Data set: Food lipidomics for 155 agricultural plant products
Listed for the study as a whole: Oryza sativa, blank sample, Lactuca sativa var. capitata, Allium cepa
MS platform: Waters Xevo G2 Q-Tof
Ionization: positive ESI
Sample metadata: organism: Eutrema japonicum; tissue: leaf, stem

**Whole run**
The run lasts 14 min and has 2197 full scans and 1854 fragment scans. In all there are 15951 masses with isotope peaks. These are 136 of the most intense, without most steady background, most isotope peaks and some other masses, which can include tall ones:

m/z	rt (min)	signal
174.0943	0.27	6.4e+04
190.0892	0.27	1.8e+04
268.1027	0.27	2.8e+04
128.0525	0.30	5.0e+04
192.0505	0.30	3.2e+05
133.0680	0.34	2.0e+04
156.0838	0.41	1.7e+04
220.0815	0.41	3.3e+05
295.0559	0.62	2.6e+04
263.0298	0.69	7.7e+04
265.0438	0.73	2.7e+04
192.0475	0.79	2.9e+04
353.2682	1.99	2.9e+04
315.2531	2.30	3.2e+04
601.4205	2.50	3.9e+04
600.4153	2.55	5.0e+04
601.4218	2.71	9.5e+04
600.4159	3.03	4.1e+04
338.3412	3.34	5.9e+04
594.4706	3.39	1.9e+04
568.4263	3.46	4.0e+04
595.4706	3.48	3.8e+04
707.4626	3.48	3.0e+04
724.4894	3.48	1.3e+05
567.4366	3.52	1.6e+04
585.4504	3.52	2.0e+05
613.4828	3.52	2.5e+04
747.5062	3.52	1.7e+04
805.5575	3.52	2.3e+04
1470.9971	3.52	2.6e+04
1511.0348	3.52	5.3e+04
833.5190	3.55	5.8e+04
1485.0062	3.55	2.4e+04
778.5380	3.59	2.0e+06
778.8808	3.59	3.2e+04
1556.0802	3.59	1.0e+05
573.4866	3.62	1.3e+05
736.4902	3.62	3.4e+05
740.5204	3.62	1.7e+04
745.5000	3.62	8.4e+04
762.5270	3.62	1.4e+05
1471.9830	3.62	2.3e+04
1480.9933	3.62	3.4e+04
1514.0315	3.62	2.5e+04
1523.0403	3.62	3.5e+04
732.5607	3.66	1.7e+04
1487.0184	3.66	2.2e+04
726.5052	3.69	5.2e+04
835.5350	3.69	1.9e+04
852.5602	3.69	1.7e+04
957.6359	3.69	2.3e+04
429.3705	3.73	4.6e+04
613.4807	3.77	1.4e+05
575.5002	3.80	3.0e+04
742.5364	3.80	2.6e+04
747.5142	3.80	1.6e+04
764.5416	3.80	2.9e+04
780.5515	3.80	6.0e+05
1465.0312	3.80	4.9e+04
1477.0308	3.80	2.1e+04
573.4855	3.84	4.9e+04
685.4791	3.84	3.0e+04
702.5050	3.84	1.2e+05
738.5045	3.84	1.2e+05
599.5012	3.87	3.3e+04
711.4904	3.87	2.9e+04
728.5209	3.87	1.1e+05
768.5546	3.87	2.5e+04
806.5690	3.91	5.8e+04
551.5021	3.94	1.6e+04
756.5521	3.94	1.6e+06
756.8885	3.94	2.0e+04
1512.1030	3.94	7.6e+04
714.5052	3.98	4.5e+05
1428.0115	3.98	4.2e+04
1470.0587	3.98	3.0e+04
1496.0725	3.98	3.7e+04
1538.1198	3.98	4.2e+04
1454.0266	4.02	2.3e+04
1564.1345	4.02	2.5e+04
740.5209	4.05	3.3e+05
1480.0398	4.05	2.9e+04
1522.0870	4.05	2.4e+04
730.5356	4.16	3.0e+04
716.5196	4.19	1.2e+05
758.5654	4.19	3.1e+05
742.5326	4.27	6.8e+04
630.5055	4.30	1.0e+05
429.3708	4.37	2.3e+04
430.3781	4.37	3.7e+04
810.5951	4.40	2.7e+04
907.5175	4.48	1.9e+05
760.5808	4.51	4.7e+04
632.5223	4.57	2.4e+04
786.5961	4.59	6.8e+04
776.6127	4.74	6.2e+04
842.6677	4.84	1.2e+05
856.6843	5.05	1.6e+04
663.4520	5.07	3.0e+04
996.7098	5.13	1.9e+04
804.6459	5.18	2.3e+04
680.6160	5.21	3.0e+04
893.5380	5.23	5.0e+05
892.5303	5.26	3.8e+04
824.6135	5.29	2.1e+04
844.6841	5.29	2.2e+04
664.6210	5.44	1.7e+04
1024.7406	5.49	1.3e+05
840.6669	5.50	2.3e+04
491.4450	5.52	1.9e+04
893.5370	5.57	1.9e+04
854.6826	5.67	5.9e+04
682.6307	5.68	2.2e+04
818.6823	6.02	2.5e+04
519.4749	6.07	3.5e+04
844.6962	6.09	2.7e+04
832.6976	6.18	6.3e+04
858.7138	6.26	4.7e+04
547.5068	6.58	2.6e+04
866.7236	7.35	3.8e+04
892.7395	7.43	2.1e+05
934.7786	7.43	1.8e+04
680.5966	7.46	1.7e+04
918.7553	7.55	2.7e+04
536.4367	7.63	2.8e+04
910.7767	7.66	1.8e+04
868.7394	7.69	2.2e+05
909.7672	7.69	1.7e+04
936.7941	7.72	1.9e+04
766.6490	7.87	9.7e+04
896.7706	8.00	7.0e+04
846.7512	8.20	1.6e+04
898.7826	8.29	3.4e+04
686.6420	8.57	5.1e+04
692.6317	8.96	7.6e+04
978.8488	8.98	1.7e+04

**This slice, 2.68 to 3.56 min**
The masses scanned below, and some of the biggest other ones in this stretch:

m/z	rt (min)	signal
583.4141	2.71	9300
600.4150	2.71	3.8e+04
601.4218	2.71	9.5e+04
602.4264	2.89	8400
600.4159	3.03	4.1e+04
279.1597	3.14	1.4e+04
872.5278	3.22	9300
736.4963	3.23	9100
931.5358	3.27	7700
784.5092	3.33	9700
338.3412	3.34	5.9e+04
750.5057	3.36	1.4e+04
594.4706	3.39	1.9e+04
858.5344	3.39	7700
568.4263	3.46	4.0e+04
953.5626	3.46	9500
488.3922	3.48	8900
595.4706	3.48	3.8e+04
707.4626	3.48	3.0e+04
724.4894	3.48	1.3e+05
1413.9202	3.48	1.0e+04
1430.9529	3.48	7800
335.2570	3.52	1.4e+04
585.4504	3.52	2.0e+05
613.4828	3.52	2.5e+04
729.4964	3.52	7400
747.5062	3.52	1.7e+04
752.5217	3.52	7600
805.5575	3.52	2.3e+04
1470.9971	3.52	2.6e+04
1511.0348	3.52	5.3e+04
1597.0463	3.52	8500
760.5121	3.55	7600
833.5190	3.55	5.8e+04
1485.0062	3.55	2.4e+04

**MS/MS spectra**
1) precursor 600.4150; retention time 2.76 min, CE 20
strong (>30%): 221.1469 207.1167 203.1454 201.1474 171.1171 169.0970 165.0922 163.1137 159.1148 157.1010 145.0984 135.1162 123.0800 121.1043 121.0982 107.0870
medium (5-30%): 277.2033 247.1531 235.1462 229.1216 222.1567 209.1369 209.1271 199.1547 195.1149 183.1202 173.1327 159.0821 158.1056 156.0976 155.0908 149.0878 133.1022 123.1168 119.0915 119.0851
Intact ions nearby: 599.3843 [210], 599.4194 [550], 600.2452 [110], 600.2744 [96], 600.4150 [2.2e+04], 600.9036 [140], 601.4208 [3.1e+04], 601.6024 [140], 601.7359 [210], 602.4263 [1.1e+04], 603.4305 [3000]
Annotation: By mass alone: 107.0870 C8H11+.

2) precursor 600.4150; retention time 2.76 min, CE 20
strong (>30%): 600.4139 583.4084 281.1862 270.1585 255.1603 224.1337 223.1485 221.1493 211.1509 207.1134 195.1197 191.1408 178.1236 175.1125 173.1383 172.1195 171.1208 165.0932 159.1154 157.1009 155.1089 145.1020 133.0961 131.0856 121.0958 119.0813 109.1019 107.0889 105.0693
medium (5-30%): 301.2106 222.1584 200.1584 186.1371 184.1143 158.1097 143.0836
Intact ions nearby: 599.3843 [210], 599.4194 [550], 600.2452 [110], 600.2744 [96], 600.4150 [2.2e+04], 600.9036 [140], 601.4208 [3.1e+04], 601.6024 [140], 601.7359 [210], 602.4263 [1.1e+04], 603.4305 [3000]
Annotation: By mass alone: 109.1019 C8H13+.

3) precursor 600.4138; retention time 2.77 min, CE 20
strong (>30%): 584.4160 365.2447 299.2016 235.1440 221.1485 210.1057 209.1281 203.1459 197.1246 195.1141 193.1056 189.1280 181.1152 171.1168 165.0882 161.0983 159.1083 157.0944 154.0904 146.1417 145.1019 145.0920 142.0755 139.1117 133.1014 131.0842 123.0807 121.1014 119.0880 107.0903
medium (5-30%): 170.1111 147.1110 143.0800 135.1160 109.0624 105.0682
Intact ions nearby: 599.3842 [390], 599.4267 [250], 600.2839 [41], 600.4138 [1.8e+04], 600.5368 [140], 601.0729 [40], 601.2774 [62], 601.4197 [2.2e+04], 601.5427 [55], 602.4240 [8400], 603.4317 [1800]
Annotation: By mass alone: 147.1110 C6H15N2O2+, 146.1417 C5H16N5+.

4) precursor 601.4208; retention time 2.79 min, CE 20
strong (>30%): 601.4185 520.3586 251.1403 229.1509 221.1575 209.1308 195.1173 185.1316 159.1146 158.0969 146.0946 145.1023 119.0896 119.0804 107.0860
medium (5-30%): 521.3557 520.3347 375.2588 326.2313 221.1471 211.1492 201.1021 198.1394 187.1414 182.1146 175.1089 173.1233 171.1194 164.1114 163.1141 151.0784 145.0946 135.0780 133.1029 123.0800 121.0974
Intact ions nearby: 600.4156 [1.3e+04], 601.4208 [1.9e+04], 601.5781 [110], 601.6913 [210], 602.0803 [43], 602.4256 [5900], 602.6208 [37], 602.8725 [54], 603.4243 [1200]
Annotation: Ion formula C40H57O4+; adduct and structure open. This scan alone may not settle the call. Much of the strong signal is not assigned to this ion.

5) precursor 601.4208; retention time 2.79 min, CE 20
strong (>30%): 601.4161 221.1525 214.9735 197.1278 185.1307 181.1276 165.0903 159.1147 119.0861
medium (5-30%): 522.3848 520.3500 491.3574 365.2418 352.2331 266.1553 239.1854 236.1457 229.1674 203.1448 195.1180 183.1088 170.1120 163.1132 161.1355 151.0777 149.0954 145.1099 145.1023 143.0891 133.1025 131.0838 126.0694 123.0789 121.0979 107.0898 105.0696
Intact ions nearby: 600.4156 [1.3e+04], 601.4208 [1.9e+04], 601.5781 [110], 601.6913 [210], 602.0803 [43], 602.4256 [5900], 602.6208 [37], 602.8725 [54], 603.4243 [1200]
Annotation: Ion formula C40H57O4+; adduct and structure open. This scan alone may not settle the call. Much of the strong signal is not assigned to this ion.

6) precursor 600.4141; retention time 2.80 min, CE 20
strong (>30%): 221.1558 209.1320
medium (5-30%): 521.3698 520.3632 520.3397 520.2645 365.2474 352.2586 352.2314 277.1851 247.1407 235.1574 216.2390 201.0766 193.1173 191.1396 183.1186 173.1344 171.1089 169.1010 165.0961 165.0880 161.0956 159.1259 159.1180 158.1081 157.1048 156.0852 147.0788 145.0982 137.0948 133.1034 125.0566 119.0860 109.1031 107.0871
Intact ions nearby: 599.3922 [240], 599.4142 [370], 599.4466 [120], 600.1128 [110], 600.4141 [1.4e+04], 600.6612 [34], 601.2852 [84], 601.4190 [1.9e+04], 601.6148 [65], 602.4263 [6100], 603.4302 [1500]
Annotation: By mass alone: 119.0860 C9H11+, 107.0871 C8H11+.

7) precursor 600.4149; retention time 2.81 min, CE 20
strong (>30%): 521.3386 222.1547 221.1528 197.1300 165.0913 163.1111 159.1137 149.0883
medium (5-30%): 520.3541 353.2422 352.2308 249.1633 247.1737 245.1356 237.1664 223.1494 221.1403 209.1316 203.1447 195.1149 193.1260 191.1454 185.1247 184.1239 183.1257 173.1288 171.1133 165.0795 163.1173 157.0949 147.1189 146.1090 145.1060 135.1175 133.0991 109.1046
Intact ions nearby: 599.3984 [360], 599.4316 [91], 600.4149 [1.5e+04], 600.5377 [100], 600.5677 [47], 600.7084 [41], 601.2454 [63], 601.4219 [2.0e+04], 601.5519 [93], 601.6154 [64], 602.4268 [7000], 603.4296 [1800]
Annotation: By mass alone: 135.1175 C10H15+.

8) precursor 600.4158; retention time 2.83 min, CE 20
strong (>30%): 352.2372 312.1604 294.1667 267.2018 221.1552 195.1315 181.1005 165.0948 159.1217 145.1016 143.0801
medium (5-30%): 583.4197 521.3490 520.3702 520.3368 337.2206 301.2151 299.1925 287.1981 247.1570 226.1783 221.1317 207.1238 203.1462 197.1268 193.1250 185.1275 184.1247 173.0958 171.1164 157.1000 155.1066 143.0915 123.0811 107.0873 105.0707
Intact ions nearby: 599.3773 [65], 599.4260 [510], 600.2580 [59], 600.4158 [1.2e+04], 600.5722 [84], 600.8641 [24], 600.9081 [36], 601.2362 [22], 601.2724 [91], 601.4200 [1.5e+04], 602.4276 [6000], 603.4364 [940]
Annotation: By mass alone: 145.1016 C11H13+, 107.0873 C8H11+.

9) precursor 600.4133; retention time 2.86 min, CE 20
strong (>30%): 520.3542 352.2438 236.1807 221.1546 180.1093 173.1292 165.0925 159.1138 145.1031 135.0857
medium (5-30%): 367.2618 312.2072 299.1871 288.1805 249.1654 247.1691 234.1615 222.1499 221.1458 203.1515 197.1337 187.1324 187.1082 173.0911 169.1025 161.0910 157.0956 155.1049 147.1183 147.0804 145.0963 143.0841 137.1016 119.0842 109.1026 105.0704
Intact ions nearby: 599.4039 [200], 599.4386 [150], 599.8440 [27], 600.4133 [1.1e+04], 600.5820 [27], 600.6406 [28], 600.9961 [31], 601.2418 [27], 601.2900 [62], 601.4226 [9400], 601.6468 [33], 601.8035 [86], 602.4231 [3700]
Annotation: By mass alone: 109.1026 C8H13+, 105.0704 C8H9+.

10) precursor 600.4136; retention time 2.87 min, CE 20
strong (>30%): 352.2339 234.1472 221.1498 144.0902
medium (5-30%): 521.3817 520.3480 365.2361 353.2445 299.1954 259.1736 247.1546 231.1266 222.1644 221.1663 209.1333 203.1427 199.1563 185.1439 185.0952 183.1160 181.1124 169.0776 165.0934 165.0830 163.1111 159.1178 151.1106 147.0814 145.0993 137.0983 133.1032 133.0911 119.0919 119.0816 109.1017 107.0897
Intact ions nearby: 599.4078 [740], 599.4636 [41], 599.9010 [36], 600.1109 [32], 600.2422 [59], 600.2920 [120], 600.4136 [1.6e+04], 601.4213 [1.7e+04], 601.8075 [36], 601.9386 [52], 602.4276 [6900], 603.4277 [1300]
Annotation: By mass alone: 109.1017 C8H13+.

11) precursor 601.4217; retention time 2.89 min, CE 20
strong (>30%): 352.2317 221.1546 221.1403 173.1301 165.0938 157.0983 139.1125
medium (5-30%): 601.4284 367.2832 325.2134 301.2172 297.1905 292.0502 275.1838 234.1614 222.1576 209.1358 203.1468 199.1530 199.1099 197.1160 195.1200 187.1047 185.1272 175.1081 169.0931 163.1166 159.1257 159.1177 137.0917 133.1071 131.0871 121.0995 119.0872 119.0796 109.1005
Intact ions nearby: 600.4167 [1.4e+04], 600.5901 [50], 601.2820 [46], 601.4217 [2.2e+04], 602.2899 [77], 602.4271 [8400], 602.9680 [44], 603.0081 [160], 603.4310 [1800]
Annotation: Ion formula C40H57O4+; adduct and structure open. This scan alone may not settle the call. Much of the strong signal is not assigned to this ion.

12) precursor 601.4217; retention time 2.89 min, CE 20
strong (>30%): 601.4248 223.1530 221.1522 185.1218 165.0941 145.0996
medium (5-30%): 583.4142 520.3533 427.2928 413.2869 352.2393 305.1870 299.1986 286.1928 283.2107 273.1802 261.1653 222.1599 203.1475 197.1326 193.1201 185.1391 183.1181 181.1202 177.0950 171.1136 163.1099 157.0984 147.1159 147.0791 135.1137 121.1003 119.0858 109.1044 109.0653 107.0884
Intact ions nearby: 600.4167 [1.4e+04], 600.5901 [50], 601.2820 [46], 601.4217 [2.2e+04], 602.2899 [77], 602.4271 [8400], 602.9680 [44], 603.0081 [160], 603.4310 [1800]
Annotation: Ion formula C40H57O4+; adduct and structure open. Confidence 0.97. Class: Prenol lipids. This scan alone may not settle the call.
Peak assignments: 601.4248 precursor; 583.4142 C40H55O3+; 413.2869 C30H37O+; 305.1870 C22H25O+; 299.1986 C20H27O2+; 261.1653 C20H21+; 221.1522 C14H21O2+; 197.1326 C15H17+; 183.1181 C14H15+; 147.1159 C11H15+; 147.0791 C10H11O+; 145.0996 C11H13+; 119.0858 C9H11+; 109.0653 C7H9O+

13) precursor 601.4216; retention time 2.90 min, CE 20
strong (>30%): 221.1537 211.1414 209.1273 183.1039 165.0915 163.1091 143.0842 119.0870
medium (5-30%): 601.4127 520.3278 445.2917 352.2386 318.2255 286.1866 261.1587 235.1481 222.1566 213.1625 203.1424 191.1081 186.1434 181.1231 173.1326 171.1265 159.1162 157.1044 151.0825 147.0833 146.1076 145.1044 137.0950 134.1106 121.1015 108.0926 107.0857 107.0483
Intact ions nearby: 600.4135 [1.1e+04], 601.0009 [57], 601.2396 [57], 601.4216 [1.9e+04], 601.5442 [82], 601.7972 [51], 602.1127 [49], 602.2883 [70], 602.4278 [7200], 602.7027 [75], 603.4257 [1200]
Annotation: Tentative composition C40H57O4+. This scan alone may not settle the call. Confidence 0.89.
Peak assignments: 235.1481 C18H19+; 221.1537 C14H21O2+; 213.1625 C16H21+; 203.1424 C14H19O+; 191.1081 C12H15O2+; 181.1231 C11H17O2+; 173.1326 C13H17+; 165.0915 C10H13O2+; 159.1162 C12H15+; 143.0842 C11H11+; 137.0950 C9H13O+; 119.0870 C9H11+; 107.0857 C8H11+; 107.0483 C7H7O+

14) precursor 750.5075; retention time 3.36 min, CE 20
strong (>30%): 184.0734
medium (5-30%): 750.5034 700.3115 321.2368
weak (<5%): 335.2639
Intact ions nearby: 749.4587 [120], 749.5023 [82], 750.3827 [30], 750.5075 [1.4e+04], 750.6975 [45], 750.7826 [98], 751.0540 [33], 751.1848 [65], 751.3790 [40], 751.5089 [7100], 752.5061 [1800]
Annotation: phosphatidylcholine; PC 34:6; C42H72NO8P; [M+H]+.
Peak assignments: 750.5034 precursor; 184.0734 C5H15NO4P+

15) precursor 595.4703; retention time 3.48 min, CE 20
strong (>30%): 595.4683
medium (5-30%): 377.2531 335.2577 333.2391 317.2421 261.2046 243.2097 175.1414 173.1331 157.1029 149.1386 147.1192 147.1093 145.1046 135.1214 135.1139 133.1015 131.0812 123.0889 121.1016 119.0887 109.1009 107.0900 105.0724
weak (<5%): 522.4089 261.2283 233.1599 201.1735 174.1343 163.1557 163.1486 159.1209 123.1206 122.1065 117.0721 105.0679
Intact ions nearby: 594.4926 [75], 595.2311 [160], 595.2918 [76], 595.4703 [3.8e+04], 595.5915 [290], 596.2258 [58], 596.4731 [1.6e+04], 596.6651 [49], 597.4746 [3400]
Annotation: By mass alone: 163.1557 C6H19N4O+, 163.1486 C12H19+, 149.1386 C5H17N4O+.

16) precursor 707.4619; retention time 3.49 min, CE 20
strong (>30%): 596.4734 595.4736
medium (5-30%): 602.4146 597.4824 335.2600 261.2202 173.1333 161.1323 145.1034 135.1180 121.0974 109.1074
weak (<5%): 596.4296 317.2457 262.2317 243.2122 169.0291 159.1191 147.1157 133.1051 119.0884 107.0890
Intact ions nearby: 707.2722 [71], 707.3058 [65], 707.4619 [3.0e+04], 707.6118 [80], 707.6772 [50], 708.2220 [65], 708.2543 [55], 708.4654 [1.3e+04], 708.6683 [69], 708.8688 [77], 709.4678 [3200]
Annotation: Likely formula C40H67O8P ([M+H]+, ion C40H68O8P+). Confidence 0.95.
Peak assignments: 595.4736 C39H63O4+; 335.2600 C21H35O3+; 317.2457 C21H33O2+; 261.2202 C18H29O+; 173.1333 C13H17+; 161.1323 C12H17+; 147.1157 C11H15+; 135.1180 C10H15+

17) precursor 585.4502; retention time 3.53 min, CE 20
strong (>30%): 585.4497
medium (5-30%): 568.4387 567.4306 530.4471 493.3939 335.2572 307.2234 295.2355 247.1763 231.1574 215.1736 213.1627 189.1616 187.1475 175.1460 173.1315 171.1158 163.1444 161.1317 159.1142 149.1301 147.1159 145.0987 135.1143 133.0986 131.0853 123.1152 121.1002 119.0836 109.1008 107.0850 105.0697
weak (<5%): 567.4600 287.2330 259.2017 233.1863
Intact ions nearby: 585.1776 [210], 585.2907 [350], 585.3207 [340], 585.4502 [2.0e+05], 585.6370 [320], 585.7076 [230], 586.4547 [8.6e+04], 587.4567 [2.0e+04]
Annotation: Tentative composition C37H61O5+.
Peak assignments: 585.4497 precursor; 493.3939 C30H53O5+; 335.2572 C21H35O3+; 307.2234 C19H31O3+; 231.1574 C12H23O4+; 213.1627 C16H21+; 187.1475 C14H19+; 173.1315 C13H17+; 171.1158 C13H15+; 161.1317 C12H17+; 147.1159 C11H15+; 131.0853 C10H11+; 123.1152 C9H15+; 109.1008 C8H13+; 107.0850 C8H11+; 105.0697 C8H9+

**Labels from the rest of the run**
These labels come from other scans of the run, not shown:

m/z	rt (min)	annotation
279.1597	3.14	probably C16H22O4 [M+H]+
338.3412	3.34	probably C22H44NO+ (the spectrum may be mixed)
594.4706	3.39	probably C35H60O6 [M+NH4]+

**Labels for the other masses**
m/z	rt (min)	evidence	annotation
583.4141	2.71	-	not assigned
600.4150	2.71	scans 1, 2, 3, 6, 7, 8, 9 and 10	not assigned
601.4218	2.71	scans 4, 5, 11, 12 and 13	probably C40H57O4+ (the spectrum may be mixed)
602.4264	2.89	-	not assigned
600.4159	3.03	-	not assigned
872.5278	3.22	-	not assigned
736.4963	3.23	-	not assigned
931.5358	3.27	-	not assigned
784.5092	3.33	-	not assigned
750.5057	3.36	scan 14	PC 34:6, C42H72NO8P [M+H]+
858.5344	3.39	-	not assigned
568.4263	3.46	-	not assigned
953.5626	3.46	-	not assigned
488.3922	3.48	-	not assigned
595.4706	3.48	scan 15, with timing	probably an in-source fragment of the molecule that gives 707.4626 (C40H67O8P)
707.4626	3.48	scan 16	probably C40H67O8P [M+H]+
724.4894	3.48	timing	probably [M+NH4]+ of the molecule that gives 707.4626 (C40H67O8P)
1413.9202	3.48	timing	probably [2M+H]+ of the molecule that gives 707.4626 (C40H67O8P)
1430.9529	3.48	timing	probably [2M+NH4]+ of the molecule that gives 707.4626 (C40H67O8P)
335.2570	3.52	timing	probably an in-source fragment of the molecule that gives 585.4504 (tentatively C37H61O5+)
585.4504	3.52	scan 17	tentatively C37H61O5+
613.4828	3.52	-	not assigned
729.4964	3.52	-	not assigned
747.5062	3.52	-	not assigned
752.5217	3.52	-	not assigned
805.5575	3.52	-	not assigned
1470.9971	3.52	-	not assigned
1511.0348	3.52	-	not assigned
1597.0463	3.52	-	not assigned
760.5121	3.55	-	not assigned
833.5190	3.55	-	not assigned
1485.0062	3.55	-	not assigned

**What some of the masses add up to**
- At 3.48 min, 5 masses probably come from one molecule, C40H67O8P: 707.4626 [M+H]+, 724.4894 [M+NH4]+, 1413.9202 [2M+H]+, 1430.9529 [2M+NH4]+ and 595.4706 fragment.